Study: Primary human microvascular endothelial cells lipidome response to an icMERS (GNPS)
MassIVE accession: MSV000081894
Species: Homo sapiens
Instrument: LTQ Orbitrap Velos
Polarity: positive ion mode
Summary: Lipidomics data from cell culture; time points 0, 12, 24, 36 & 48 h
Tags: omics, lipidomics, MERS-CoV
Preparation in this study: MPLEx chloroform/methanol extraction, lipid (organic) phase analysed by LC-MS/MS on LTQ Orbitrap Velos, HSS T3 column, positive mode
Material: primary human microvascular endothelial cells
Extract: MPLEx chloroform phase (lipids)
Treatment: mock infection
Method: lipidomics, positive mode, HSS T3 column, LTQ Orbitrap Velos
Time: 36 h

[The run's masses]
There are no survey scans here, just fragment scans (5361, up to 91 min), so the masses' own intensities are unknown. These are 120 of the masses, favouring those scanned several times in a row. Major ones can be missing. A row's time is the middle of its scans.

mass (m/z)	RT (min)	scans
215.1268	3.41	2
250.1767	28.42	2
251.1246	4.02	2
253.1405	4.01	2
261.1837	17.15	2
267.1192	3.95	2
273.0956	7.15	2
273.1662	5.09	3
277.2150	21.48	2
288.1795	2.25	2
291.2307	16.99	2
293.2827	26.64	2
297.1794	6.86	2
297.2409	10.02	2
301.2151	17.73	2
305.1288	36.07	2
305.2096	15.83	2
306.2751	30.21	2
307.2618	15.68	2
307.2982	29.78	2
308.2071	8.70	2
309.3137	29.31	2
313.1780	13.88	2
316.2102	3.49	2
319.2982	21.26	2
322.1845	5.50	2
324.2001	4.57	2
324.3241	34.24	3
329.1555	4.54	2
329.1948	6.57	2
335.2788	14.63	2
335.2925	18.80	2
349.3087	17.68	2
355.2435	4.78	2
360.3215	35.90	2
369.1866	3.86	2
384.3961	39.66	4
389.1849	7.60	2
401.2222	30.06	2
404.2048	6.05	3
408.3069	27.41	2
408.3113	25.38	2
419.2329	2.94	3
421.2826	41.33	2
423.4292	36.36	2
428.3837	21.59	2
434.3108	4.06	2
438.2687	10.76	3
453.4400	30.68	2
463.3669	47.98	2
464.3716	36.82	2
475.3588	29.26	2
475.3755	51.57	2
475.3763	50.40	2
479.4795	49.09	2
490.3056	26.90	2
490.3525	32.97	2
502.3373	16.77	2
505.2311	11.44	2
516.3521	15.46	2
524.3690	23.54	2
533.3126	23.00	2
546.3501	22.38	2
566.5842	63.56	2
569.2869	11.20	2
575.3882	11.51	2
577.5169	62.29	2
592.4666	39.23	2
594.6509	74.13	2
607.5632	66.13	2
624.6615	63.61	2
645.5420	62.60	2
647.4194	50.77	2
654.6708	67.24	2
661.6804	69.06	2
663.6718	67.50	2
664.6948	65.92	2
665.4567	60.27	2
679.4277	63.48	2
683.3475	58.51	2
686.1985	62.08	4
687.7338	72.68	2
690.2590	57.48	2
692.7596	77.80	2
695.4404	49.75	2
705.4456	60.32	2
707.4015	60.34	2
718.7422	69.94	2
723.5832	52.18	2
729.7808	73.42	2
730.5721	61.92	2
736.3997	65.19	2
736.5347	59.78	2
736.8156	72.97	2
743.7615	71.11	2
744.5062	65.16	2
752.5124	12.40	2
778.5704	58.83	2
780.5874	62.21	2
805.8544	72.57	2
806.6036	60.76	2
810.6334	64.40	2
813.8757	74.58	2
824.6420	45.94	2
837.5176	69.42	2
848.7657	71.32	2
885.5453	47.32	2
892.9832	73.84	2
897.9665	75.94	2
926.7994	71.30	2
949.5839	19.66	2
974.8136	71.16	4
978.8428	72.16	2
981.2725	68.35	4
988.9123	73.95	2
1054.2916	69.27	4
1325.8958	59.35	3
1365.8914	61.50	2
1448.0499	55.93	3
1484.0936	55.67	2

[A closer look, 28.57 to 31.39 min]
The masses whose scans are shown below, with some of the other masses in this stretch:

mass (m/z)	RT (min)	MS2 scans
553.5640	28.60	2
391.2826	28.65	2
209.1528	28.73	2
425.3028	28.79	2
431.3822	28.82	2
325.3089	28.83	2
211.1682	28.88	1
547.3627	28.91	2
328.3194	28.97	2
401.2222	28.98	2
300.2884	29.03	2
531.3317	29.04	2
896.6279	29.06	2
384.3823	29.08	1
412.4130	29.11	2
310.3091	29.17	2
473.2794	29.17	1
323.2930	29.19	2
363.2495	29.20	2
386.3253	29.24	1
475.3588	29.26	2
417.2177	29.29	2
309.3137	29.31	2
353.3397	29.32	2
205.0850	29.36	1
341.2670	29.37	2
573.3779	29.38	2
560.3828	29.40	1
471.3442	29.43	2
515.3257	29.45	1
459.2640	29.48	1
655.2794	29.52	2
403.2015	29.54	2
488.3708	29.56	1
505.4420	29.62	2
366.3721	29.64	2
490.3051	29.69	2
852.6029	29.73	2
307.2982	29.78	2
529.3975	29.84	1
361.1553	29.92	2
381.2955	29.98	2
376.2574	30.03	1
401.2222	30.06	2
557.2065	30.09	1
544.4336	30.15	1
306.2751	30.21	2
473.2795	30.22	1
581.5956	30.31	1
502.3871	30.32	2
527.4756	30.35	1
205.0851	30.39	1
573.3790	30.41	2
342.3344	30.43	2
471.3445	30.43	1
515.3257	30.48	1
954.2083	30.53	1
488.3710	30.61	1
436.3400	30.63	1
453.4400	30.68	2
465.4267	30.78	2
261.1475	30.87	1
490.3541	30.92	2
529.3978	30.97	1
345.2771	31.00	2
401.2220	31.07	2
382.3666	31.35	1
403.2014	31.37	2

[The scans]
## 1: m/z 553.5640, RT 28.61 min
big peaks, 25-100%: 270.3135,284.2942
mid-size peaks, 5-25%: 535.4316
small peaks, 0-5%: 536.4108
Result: Ion formula probably C35H73N2O2+. (p = 0.61).
Annotated peaks: 284.2942: C18H38NO+; 270.3135: C18H40N+

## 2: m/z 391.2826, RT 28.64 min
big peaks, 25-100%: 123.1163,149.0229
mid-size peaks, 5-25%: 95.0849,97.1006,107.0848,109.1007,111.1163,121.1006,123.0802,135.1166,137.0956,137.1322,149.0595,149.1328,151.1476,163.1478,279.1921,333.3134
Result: Likely formula C24H38O4 ([M+H]+, ion C24H39O4+). (p = 0.85).
Annotated peaks: 163.1478: C12H19+; 151.1476: C11H19+; 149.1328: C11H17+; 149.0595: C9H9O2+; 149.0229: C8H5O3+; 137.1322: C10H17+; 137.0956: C9H13O+; 135.1166: C10H15+; 123.1163: C9H15+; 123.0802: C8H11O+; 121.1006: C9H13+; 111.1163: C8H15+; 109.1007: C8H13+; 107.0848: C8H11+; 97.1006: C7H13+; 95.0849: C7H11+
Candidates for C24H38O4 [M+H]+, with the chance of each: Dioctyl Phthalate, CCCCCCCCOC(=O)c1ccccc1C(=O)OCCCCCCCC, p=0.11; 2-hexadecoxycarbonylbenzoic acid, CCCCCCCCCCCCCCCCOC(=O)c1ccccc1C(=O)O, p=0.04; 2-(14-methylpentadecoxycarbonyl)benzoic acid, CC(C)CCCCCCCCCCCCCOC(=O)c1ccccc1C(=O)O, p=0.04; Diisooctyl phthalate, CC(C)CCCCCOC(=O)c1ccccc1C(=O)OCCCCCC(C)C, p=0.04; none of these, p=0.77

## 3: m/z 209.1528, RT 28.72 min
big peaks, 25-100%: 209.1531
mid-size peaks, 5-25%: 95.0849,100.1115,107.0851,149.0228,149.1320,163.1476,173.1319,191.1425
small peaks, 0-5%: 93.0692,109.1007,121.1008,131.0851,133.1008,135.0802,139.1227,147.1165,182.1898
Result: Likely formula C13H20O2 ([M+H]+, ion C13H21O2+). (p = 0.75).
Annotated peaks: 209.1531: C13H21O2+ (precursor); 191.1425: C13H19O+ (H2O lost); 173.1319: C13H17+ (2 H2O lost); 163.1476: C12H19+ (CH2O2 lost); 149.1320: C11H17+ (C2H4O2 lost); 147.1165: C11H15+ (C2H6O2 lost); 135.0802: C9H11O+ (C4H10O lost); 133.1008: C10H13+ (C3H8O2 lost); 131.0851: C10H11+; 121.1008: C9H13+ (C4H8O2 lost); 109.1007: C8H13+; 107.0851: C8H11+; 95.0849: C7H11+; 93.0692: C7H9+

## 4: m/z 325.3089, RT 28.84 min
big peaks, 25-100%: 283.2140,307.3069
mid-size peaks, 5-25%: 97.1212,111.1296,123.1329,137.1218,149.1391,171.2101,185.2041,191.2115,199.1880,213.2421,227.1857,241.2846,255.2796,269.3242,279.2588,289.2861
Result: Composition C21H41O2+; not identified further. A better scan would help confirm this. Much of the strong signal is not assigned to this ion.

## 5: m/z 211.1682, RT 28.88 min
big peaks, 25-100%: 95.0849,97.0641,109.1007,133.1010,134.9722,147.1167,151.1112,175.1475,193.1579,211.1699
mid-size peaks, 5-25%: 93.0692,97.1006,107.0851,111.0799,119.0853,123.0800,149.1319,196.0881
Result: Likely formula C13H22O2 ([M+H]+, ion C13H23O2+). (p = 0.89).
Annotated peaks: 211.1699: C13H23O2+ (precursor); 193.1579: C13H21O+ (H2O lost); 175.1475: C13H19+ (2 H2O lost); 151.1112: C10H15O+ (C3H8O lost); 149.1319: C11H17+ (C2H6O2 lost); 147.1167: C11H15+; 133.1010: C10H13+; 123.0800: C8H11O+ (C5H12O lost); 111.0799: C7H11O+; 109.1007: C8H13+; 107.0851: C8H11+; 97.1006: C7H13+; 97.0641: C6H9O+; 95.0849: C7H11+; 93.0692: C7H9+

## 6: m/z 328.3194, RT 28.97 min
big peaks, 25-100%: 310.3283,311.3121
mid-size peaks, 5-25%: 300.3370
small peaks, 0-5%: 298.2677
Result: Composition C20H42NO2+; not identified further. Much of the strong signal is not assigned to this ion.

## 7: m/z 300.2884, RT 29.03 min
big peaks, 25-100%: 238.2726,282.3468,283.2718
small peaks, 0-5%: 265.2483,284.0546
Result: Composition C18H38NO2+; not identified further.

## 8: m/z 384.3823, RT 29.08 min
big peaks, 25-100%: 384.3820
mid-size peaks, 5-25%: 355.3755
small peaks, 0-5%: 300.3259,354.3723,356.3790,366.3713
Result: Ion formula probably C24H50NO2+.

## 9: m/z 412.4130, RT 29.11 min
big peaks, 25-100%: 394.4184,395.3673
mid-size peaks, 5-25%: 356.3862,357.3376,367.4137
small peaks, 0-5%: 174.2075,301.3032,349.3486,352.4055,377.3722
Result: Ion formula probably C26H54NO2+. This ion alone may not settle the call. Much of the strong signal is not assigned to this ion.

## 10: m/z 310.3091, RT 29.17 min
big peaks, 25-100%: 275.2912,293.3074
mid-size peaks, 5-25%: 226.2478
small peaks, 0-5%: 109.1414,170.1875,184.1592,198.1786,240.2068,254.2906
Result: Ion formula probably C20H40NO+. (p = 0.83)

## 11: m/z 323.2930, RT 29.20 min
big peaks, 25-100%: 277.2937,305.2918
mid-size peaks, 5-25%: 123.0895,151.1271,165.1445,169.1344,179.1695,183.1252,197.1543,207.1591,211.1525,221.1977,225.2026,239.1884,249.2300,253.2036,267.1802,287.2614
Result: Composition C21H39O2+; not identified further. A better scan would help confirm this. Much of the strong signal is not assigned to this ion.

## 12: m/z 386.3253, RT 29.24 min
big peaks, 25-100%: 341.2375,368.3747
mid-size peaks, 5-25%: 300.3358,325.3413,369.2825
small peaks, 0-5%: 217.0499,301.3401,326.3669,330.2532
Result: Ion formula probably C22H44NO4+. A better scan would help confirm this.

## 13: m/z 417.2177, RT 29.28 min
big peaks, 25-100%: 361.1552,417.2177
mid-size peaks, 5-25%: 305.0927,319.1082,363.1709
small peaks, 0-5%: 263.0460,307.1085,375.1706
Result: Neutral losses: C4H8 to 361.1552. Formula candidates: C24H34O4P+, score 0.17.

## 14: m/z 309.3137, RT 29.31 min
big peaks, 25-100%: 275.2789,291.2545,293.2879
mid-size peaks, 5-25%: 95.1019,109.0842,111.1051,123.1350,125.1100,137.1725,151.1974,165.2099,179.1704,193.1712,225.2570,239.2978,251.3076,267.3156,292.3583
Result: Composition C21H41O+; not identified further. A better scan would help confirm this. Much of the strong signal is not assigned to this ion.

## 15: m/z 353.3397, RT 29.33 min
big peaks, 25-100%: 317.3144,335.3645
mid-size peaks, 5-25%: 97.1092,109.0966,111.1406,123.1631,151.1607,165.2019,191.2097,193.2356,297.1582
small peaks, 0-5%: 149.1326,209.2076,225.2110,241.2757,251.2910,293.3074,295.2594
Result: Composition C23H45O2+; not identified further. A better scan would help confirm this. Much of the strong signal is not assigned to this ion.

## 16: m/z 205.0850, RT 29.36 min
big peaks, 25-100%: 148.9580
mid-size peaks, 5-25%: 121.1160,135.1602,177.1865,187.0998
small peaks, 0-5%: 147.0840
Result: Ion formula probably C12H13O3+. A better scan would help confirm this. Much of the strong signal is not assigned to this ion.

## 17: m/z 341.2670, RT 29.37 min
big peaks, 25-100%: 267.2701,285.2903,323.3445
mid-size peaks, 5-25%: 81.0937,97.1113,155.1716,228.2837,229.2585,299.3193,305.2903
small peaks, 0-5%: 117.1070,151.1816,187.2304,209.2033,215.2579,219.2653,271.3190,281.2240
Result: Composition C20H37O4+; not identified further. A better scan would help confirm this.

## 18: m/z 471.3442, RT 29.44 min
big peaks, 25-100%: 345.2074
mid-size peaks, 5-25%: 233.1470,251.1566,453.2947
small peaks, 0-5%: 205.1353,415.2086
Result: Ion formula probably C30H47O4+.

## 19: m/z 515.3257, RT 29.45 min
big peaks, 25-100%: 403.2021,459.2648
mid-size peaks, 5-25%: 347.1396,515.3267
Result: Likely formula C31H47O4P ([M+H]+, ion C31H48O4P+). (p = 0.85).
Annotated peaks: 515.3267: C31H48O4P+ (precursor); 459.2648: C27H40O4P+ (C4H8 lost); 403.2021: C23H32O4P+; 347.1396: C19H24O4P+

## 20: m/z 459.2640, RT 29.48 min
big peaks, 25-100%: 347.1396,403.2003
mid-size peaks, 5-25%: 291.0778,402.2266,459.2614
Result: Ion formula probably C27H40O4P+. (p = 0.54).
Annotated peaks: 459.2614: C27H40O4P+ (precursor); 403.2003: C23H32O4P+ (C4H8 lost); 347.1396: C19H24O4P+; 291.0778: C15H16O4P+

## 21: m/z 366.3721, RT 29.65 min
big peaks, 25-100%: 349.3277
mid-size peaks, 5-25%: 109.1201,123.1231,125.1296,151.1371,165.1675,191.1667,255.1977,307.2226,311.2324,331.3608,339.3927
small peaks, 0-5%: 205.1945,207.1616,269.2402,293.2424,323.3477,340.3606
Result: Ion formula probably C24H48NO+. A better scan would help confirm this. Much of the strong signal is not assigned to this ion.

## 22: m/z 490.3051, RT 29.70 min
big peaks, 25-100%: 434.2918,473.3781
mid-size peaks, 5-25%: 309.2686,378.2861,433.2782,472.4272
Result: Ion formula probably C28H45NO4P+. This ion alone may not settle the call.

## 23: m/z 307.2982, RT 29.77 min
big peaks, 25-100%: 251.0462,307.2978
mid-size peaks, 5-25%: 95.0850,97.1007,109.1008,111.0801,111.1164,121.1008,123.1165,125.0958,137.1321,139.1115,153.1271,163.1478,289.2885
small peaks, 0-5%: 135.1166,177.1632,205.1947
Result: Composition C21H39O+; not identified further. (p = 1.00).
Annotated peaks: 307.2978: C21H39O+ (precursor); 289.2885: C21H37+ (H2O lost); 205.1947: C15H25+; 177.1632: C13H21+; 163.1478: C12H19+; 153.1271: C10H17O+; 139.1115: C9H15O+; 137.1321: C10H17+; 135.1166: C10H15+; 125.0958: C8H13O+; 123.1165: C9H15+; 121.1008: C9H13+; 111.1164: C8H15+; 111.0801: C7H11O+; 109.1008: C8H13+; 97.1007: C7H13+; 95.0850: C7H11+

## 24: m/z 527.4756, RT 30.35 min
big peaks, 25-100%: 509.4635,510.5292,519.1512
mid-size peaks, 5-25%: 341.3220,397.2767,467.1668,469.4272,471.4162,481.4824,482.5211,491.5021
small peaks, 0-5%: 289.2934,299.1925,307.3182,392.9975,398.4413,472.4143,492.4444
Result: Ion formula probably C31H63N2O4+. This ion alone may not settle the call.

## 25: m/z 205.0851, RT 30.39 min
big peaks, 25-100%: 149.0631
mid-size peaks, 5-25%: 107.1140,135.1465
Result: Ion formula probably C12H13O3+. A better scan would help confirm this. Much of the strong signal is not assigned to this ion.

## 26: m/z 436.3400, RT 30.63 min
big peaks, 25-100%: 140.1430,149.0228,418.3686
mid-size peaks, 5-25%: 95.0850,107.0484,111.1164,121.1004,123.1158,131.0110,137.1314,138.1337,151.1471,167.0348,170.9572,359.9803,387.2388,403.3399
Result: Composition C26H46NO4+; not identified further. (p = 0.96). Likely class: Benzene and substituted derivatives.
Annotated peaks: 151.1471: C11H19+; 149.0228: C8H5O3+; 137.1314: C10H17+; 123.1158: C9H15+; 121.1004: C9H13+; 111.1164: C8H15+; 107.0484: C7H7O+; 95.0850: C7H11+

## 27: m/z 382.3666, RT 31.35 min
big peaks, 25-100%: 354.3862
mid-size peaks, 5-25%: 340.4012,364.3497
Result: Ion formula probably C24H48NO2+. Much of the strong signal is not assigned to this ion.

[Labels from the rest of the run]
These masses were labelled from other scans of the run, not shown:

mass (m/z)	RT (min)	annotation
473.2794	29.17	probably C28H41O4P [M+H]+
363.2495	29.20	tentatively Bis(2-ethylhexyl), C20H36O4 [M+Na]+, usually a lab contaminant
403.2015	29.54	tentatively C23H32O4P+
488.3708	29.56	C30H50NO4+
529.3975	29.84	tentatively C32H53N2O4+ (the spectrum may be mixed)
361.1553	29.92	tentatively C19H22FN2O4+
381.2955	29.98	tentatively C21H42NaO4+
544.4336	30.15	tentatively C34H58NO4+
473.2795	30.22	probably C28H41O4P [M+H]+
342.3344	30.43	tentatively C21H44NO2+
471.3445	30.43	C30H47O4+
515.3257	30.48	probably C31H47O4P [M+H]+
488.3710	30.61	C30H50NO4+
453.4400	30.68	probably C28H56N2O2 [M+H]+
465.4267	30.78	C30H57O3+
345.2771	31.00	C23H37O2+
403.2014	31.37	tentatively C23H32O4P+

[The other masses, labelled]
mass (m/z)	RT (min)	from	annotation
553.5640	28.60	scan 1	tentatively C35H73N2O2+
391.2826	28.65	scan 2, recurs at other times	probably C24H38O4 [M+H]+ (perhaps background, or a peak's tail)
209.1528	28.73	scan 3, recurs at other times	probably C13H20O2 [M+H]+ (perhaps background, or a peak's tail)
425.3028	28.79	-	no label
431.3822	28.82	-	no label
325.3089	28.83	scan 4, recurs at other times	probably C21H41O2+ (the spectrum may be mixed) (perhaps background, or a peak's tail)
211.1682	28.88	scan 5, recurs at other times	probably C13H22O2 [M+H]+ (perhaps background, or a peak's tail)
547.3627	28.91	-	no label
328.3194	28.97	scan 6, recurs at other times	probably C20H42NO2+ (the spectrum may be mixed) (perhaps background, or a peak's tail)
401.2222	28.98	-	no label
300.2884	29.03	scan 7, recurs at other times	probably C18H38NO2+ (perhaps background, or a peak's tail)
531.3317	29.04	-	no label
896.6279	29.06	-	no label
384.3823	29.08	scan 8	tentatively C24H50NO2+
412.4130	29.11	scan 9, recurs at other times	tentatively C26H54NO2+ (the spectrum may be mixed) (perhaps background, or a peak's tail)
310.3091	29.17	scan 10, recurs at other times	tentatively C20H40NO+ (perhaps background, or a peak's tail)
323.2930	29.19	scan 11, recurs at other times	probably C21H39O2+ (the spectrum may be mixed) (perhaps background, or a peak's tail)
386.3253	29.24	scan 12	tentatively C22H44NO4+
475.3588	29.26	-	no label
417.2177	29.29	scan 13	no label
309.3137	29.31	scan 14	probably C21H41O+ (the spectrum may be mixed)
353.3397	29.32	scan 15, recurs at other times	probably C23H45O2+ (the spectrum may be mixed) (perhaps background, or a peak's tail)
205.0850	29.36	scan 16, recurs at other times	tentatively C12H13O3+ (the spectrum may be mixed) (perhaps background, or a peak's tail)
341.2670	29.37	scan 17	probably C20H37O4+
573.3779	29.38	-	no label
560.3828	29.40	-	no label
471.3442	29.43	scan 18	tentatively C30H47O4+
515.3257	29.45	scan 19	probably C31H47O4P [M+H]+
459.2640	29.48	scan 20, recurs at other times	tentatively C27H40O4P+ (perhaps background, or a peak's tail)
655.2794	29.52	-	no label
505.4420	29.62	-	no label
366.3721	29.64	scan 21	tentatively C24H48NO+ (the spectrum may be mixed)
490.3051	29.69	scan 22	tentatively C28H45NO4P+
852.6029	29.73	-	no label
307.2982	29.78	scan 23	C21H39O+
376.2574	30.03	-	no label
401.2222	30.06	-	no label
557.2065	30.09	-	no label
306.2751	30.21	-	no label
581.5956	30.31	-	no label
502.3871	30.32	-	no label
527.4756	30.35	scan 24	tentatively C31H63N2O4+
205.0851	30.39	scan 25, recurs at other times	tentatively C12H13O3+ (the spectrum may be mixed) (perhaps background, or a peak's tail)
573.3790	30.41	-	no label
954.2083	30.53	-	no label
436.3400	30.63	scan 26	C26H46NO4+
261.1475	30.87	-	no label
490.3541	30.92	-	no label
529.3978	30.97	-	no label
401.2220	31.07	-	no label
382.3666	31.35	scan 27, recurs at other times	tentatively C24H48NO2+ (the spectrum may be mixed) (perhaps background, or a peak's tail)